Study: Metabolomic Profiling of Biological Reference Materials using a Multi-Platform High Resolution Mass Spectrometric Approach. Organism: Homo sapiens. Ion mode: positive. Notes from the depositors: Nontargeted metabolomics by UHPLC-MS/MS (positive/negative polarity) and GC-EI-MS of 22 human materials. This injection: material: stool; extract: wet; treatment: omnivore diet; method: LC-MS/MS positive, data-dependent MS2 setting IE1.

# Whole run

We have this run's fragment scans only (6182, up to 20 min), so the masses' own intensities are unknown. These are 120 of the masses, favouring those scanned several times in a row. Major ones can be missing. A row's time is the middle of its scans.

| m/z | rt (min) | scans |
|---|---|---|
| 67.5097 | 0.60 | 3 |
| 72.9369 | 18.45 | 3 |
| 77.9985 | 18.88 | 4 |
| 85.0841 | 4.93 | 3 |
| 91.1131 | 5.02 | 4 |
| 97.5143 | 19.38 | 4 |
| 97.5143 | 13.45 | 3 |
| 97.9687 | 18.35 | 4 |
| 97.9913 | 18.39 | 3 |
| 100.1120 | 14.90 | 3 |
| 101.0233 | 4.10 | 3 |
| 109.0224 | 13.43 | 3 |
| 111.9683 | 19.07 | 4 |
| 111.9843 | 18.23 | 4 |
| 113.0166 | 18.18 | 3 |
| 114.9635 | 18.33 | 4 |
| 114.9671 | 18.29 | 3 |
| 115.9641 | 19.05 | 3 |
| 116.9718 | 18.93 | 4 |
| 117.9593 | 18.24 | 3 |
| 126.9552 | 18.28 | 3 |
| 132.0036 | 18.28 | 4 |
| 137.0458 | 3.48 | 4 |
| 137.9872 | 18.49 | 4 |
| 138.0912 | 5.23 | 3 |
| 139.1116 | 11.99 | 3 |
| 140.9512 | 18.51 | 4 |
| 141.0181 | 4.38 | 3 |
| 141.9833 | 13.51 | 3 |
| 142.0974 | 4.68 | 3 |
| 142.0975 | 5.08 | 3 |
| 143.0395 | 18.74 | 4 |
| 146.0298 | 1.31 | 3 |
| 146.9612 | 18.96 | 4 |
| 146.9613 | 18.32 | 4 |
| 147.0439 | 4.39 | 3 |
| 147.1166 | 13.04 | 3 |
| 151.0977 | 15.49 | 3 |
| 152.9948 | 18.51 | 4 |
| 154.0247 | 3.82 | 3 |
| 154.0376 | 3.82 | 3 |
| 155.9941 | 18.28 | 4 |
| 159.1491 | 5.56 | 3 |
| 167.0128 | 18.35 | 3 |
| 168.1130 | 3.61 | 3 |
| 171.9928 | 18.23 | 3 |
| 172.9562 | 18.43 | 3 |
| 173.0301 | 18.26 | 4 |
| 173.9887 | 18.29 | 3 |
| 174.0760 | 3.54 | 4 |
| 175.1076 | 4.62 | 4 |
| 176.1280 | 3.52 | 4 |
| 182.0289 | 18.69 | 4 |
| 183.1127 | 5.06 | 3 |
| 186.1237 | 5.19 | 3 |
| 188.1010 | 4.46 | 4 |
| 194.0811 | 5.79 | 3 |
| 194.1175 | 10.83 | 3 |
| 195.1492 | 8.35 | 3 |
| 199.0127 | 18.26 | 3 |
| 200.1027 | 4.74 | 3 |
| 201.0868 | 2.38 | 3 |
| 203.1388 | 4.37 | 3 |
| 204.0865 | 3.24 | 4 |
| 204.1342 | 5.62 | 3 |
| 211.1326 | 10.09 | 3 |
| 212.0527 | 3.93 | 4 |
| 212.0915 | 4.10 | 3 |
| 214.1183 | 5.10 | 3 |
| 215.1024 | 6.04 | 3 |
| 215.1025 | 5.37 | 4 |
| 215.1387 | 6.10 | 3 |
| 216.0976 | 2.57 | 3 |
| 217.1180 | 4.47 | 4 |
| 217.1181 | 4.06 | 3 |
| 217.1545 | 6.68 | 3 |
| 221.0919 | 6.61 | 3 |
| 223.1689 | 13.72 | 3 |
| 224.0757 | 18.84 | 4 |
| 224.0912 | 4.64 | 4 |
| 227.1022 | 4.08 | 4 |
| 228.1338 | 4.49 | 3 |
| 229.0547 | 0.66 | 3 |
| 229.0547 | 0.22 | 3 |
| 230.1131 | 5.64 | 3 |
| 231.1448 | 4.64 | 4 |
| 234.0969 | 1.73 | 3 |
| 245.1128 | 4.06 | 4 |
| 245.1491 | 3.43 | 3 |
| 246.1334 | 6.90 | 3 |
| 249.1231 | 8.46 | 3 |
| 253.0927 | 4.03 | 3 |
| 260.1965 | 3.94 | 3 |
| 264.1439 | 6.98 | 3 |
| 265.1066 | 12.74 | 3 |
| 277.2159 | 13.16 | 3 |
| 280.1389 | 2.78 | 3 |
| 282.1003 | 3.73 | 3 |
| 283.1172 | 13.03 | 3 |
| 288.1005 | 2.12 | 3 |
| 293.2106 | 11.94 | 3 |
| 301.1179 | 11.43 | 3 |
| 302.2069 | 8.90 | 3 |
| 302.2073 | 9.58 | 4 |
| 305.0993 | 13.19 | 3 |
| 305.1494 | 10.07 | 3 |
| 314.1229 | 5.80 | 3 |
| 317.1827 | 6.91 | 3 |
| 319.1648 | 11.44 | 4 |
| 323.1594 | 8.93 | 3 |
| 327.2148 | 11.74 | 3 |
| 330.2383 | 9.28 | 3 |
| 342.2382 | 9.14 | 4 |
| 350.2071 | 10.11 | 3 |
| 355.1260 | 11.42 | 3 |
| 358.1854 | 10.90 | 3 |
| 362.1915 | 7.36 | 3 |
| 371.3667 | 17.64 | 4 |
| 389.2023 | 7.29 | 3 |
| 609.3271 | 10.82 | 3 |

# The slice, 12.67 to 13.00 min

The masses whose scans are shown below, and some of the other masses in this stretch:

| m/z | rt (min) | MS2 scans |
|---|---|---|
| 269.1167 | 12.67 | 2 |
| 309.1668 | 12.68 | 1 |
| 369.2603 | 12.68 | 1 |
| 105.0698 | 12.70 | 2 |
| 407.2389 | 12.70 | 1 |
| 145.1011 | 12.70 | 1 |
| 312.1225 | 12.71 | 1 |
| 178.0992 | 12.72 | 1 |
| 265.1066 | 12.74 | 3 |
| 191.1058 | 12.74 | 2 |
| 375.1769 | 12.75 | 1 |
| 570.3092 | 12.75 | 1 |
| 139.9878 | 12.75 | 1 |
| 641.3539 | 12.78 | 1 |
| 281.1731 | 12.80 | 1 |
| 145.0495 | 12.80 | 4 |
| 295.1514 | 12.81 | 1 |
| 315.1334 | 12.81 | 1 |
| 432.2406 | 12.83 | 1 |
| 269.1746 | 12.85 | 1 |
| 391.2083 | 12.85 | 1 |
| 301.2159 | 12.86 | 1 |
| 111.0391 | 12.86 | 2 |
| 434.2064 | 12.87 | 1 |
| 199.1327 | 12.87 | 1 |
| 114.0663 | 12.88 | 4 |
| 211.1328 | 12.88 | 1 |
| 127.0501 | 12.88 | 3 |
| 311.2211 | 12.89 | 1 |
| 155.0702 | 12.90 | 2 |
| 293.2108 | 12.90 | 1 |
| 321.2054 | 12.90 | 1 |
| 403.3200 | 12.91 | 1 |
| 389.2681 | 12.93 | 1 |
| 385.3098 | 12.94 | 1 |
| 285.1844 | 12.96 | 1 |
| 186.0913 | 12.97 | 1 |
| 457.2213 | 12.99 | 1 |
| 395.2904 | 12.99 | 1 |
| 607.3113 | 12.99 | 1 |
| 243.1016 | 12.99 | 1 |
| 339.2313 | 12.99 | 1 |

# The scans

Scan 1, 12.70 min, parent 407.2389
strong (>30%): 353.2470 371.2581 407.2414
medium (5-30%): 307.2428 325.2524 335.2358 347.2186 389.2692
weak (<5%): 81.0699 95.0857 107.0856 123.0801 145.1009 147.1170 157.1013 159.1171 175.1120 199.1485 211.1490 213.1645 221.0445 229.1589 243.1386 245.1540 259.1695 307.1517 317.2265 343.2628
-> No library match. No formula scored well. Precursor loses C2H4O2 to 347.2186. Small ions: 159.1171 C12H15+, 147.1170 C11H15+, 95.0857 C7H11+.

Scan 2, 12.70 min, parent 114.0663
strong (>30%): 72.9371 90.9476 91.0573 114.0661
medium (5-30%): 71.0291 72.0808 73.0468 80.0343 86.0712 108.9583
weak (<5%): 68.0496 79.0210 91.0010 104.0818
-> Best ion formula, uncertain: C4H8N3O+. The call may need more than this one scan. Some main peaks are unassigned, so the spectrum may be mixed.

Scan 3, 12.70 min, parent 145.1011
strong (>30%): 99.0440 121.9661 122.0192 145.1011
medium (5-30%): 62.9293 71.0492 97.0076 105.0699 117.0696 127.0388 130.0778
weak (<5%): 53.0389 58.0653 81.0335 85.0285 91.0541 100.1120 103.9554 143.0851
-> Best ion formula, uncertain: C11H13+. Some main peaks are unassigned, so the spectrum may be mixed.

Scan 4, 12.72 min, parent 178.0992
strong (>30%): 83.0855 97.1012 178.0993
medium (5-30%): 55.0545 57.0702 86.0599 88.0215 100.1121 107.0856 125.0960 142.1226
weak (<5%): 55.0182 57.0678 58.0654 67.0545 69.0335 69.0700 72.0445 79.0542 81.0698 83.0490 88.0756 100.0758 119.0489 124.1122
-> Ion C8H17ClNO+, likely [M+H]+ of C8H16ClNO; structure open.
Structure candidates for C8H16ClNO [M+H]+, most likely first: 8-chlorooctanamide, NC(=O)CCCCCCCCl: 34% | 3-chlorooctanamide, CCCCCC(Cl)CC(N)=O: 6% | none of these: 60%
Assigned peaks: 178.0993 C8H17ClNO+ (precursor) | 142.1226 C8H16NO+ | 100.1121 C6H14N+ | 100.0758 C5H10NO+ | 97.1012 C7H13+ | 86.0599 C4H8NO+ | 83.0855 C6H11+ | 81.0698 C6H9+ | 72.0445 C3H6NO+ | 69.0700 C5H9+ | 69.0335 C4H5O+ | 67.0545 C5H7+ | 57.0702 C4H9+ | 55.0545 C4H7+ | 55.0182 C3H3O+

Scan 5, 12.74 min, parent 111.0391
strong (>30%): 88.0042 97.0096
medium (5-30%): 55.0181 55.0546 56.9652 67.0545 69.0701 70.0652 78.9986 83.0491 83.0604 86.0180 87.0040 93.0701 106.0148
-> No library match. No formula scored well.

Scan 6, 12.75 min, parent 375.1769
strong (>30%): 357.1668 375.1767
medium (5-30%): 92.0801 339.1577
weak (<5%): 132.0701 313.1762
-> Best ion formula, uncertain: C19H28NaO6+.
Assigned peaks: 375.1767 C19H28NaO6+ (precursor) | 357.1668 C19H26NaO5+ | 313.1762 C18H26NaO3+

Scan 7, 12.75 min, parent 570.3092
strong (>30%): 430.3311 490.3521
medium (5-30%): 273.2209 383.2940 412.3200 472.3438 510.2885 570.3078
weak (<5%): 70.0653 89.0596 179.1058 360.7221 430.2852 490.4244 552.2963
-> Ion C29H48NO8S+, likely [M+H]+ of C29H47NO8S; structure open. Likely class: Steroids and steroid derivatives.
Assigned peaks: 570.3078 C29H48NO8S+ (precursor) | 510.2885 C27H44NO6S+ | 490.3521 C29H48NO5+ | 430.3311 C27H44NO3+ | 412.3200 C27H42NO2+ | 383.2940 C26H39O2+ | 273.2209 C19H29O+

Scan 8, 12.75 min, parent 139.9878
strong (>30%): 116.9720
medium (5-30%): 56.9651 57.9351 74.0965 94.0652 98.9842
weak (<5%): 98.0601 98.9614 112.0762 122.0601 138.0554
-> Likely inorganic or metal-containing ion.

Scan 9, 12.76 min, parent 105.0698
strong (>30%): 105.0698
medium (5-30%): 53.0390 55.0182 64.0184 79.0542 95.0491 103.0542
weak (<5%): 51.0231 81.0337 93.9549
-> Ion formula C8H9+; adduct and structure open.

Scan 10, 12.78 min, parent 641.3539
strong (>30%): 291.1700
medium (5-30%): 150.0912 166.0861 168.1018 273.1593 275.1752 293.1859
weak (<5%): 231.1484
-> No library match. Candidate ion formulas, none certain: C34H49N4O8+ 0.12. Small ions: 150.0912 C9H12NO+.

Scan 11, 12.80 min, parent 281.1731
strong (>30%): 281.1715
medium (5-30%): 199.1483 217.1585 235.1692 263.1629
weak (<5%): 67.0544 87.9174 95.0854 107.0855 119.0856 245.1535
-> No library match. No formula scored well. Precursor loses H2O to 263.1629. Small ions: 119.0856 C9H11+, 107.0855 C8H11+, 95.0854 C7H11+, 67.0544 C5H7+.

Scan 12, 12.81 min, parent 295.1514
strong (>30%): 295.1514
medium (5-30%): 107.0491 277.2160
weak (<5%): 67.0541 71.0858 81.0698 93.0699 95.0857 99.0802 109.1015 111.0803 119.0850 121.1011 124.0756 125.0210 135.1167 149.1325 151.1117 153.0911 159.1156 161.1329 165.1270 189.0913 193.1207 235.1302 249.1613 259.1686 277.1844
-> Best ion formula, uncertain: C14H24NaO5+. The call may need more than this one scan.
Structure candidates for C14H24O5 [M+Na]+, most likely first: CC(=O)OC1CC(C(C)(C)O)C(OC(C)=O)CC1C: 20% | CC(=O)OCC(C)C1OCC(OC(C)=O)C(C)C1C: 3% | CCC1(C(C)C)OC(OC(C)=O)C(OC(C)=O)C1C: 3% | none of these: 74%
Assigned peaks: 295.1514 C14H24NaO5+ (precursor) | 235.1302 C12H20NaO3+ | 193.1207 C10H18NaO2+ | 189.0913 C12H13O2+ | 165.1270 C11H17O+ | 161.1329 C12H17+ | 153.0911 C9H13O2+ | 151.1117 C10H15O+ | 149.1325 C11H17+ | 135.1167 C10H15+ | 125.0210 C4H6NaO3+ | 121.1011 C9H13+ | 119.0850 C9H11+ | 111.0803 C7H11O+ | 109.1015 C8H13+ | 107.0491 C7H7O+ | 99.0802 C6H11O+ | 95.0857 C7H11+ | 93.0699 C7H9+ | 81.0698 C6H9+ | 71.0858 C5H11+ | 67.0541 C5H7+

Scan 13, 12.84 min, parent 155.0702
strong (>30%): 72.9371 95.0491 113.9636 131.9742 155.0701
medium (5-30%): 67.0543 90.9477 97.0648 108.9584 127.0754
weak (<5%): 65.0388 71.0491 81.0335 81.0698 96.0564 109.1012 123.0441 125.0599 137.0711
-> Ion formula C8H11O3+; adduct and structure open. Some main peaks are unassigned, so the spectrum may be mixed.

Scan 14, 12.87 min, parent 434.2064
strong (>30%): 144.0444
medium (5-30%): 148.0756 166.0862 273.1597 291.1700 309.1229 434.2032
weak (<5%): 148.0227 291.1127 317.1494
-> Ion C25H28N3O4+, likely [M+H]+ of C25H27N3O4; structure open.
Assigned peaks: 434.2032 C25H28N3O4+ (precursor) | 309.1229 C18H17N2O3+ | 291.1700 C16H23N2O3+ | 273.1597 C16H21N2O2+ | 166.0862 C9H12NO2+ | 148.0756 C9H10NO+ | 144.0444 C9H6NO+

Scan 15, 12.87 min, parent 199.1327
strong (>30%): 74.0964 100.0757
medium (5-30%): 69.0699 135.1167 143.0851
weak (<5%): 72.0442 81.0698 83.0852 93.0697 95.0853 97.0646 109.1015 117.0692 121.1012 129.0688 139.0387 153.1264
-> Ion formula C11H19O3+; adduct and structure open. Some main peaks are unassigned, so the spectrum may be mixed.

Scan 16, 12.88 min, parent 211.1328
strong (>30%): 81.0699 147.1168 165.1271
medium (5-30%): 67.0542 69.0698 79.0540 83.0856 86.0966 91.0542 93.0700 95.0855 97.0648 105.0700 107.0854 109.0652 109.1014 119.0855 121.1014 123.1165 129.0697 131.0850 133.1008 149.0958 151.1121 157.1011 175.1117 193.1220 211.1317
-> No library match. No formula scored well. Precursor loses 2 H2O to 175.1117, CH2O2 to 165.1271, 3 H2O to 157.1011, CH2O2 + H2O to 147.1168. Small ions: 165.1271 C11H17O+, 151.1121 C10H15O+, 149.0958 C10H13O+, 147.1168 C11H15+, 133.1008 C10H13+, 123.1165 C9H15+, 121.1014 C9H13+, 119.0855 C9H11+, 109.1014 C8H13+, 109.0652 C7H9O+, 107.0854 C8H11+, 105.0700 C8H9+, 97.0648 C6H9O+, 95.0855 C7H11+, 93.0700 C7H9+, 91.0542 C7H7+, 86.0966 C5H12N+, 83.0856 C6H11+, 81.0699 C6H9+, 79.0540 C6H7+, 69.0698 C5H9+, 67.0542 C5H7+.

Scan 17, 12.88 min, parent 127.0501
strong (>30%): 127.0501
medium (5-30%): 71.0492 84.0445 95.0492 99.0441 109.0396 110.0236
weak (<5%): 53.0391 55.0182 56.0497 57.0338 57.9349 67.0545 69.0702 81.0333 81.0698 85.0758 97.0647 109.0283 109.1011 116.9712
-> [M+H]+ of C5H6N2O2, probably Thymine, Cc1cnc(O)nc1O. Likely class: Diazines.
Structure candidates for C5H6N2O2 [M+H]+, most likely first: Thymine, Cc1cnc(O)nc1O: 86% | none of these: 14%
Assigned peaks: 127.0501 C5H7N2O2+ (precursor) | 110.0236 C5H4NO2+ | 109.0396 C5H5N2O+ | 84.0445 C4H6NO+ | 71.0492 C4H7O+ | 57.0338 C3H5O+ | 56.0497 C3H6N+ | 55.0182 C3H3O+ | 53.0391 C4H5+

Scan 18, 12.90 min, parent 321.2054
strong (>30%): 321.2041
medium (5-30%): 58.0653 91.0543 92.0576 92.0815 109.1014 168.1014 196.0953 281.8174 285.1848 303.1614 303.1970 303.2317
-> Best ion formula, uncertain: C19H29O4+. This scan alone may not settle the call.

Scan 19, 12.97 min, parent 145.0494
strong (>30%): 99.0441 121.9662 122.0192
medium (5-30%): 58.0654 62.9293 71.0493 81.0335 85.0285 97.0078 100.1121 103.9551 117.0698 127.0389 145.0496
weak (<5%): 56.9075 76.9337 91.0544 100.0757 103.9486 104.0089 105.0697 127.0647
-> Ion formula C6H9O4+; adduct and structure open.

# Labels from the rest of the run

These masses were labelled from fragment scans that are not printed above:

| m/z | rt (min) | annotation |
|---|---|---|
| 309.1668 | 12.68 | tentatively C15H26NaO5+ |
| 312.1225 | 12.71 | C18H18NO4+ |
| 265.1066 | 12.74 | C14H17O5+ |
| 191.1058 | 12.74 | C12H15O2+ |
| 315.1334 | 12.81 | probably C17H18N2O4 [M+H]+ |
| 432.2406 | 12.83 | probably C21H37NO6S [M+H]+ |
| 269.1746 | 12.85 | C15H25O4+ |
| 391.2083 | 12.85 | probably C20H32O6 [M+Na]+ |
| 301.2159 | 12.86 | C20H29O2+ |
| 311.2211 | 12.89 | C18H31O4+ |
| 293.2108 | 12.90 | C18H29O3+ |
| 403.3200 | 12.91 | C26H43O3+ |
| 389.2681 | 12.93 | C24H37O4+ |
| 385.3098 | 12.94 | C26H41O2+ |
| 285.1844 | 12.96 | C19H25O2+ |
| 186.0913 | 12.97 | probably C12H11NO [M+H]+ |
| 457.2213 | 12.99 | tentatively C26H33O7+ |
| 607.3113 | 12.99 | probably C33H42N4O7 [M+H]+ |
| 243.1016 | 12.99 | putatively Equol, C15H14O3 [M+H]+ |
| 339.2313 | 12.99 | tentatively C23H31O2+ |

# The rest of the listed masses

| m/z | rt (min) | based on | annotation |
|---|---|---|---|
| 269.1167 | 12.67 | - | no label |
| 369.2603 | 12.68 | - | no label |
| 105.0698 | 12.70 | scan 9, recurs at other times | probably C8H9+ (perhaps background, or a peak's tail) |
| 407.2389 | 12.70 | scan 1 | no label |
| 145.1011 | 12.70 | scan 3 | tentatively C11H13+ (the spectrum may be mixed) |
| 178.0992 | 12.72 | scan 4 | probably C8H16ClNO [M+H]+ |
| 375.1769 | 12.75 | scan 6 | tentatively C19H28NaO6+ |
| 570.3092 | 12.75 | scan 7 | probably C29H47NO8S [M+H]+ |
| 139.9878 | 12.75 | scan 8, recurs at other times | probably an inorganic or metal-containing ion (perhaps background, or a peak's tail) |
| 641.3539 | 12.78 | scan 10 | no label |
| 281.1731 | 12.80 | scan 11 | no label |
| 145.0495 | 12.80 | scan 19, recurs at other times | probably C6H9O4+ (perhaps background, or a peak's tail) |
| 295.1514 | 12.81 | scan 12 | tentatively C14H24NaO5+ |
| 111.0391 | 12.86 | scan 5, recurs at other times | no label (perhaps background, or a peak's tail) |
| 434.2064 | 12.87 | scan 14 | probably C25H27N3O4 [M+H]+ |
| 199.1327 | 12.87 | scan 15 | probably C11H19O3+ (the spectrum may be mixed) |
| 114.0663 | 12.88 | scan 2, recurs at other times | tentatively C4H8N3O+ (the spectrum may be mixed) (perhaps background, or a peak's tail) |
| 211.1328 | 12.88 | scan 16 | no label |
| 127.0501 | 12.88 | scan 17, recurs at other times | likely Thymine, C5H6N2O2 [M+H]+ (perhaps background, or a peak's tail) |
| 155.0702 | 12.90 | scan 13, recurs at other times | probably C8H11O3+ (the spectrum may be mixed) (perhaps background, or a peak's tail) |
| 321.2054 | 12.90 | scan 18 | tentatively C19H29O4+ |
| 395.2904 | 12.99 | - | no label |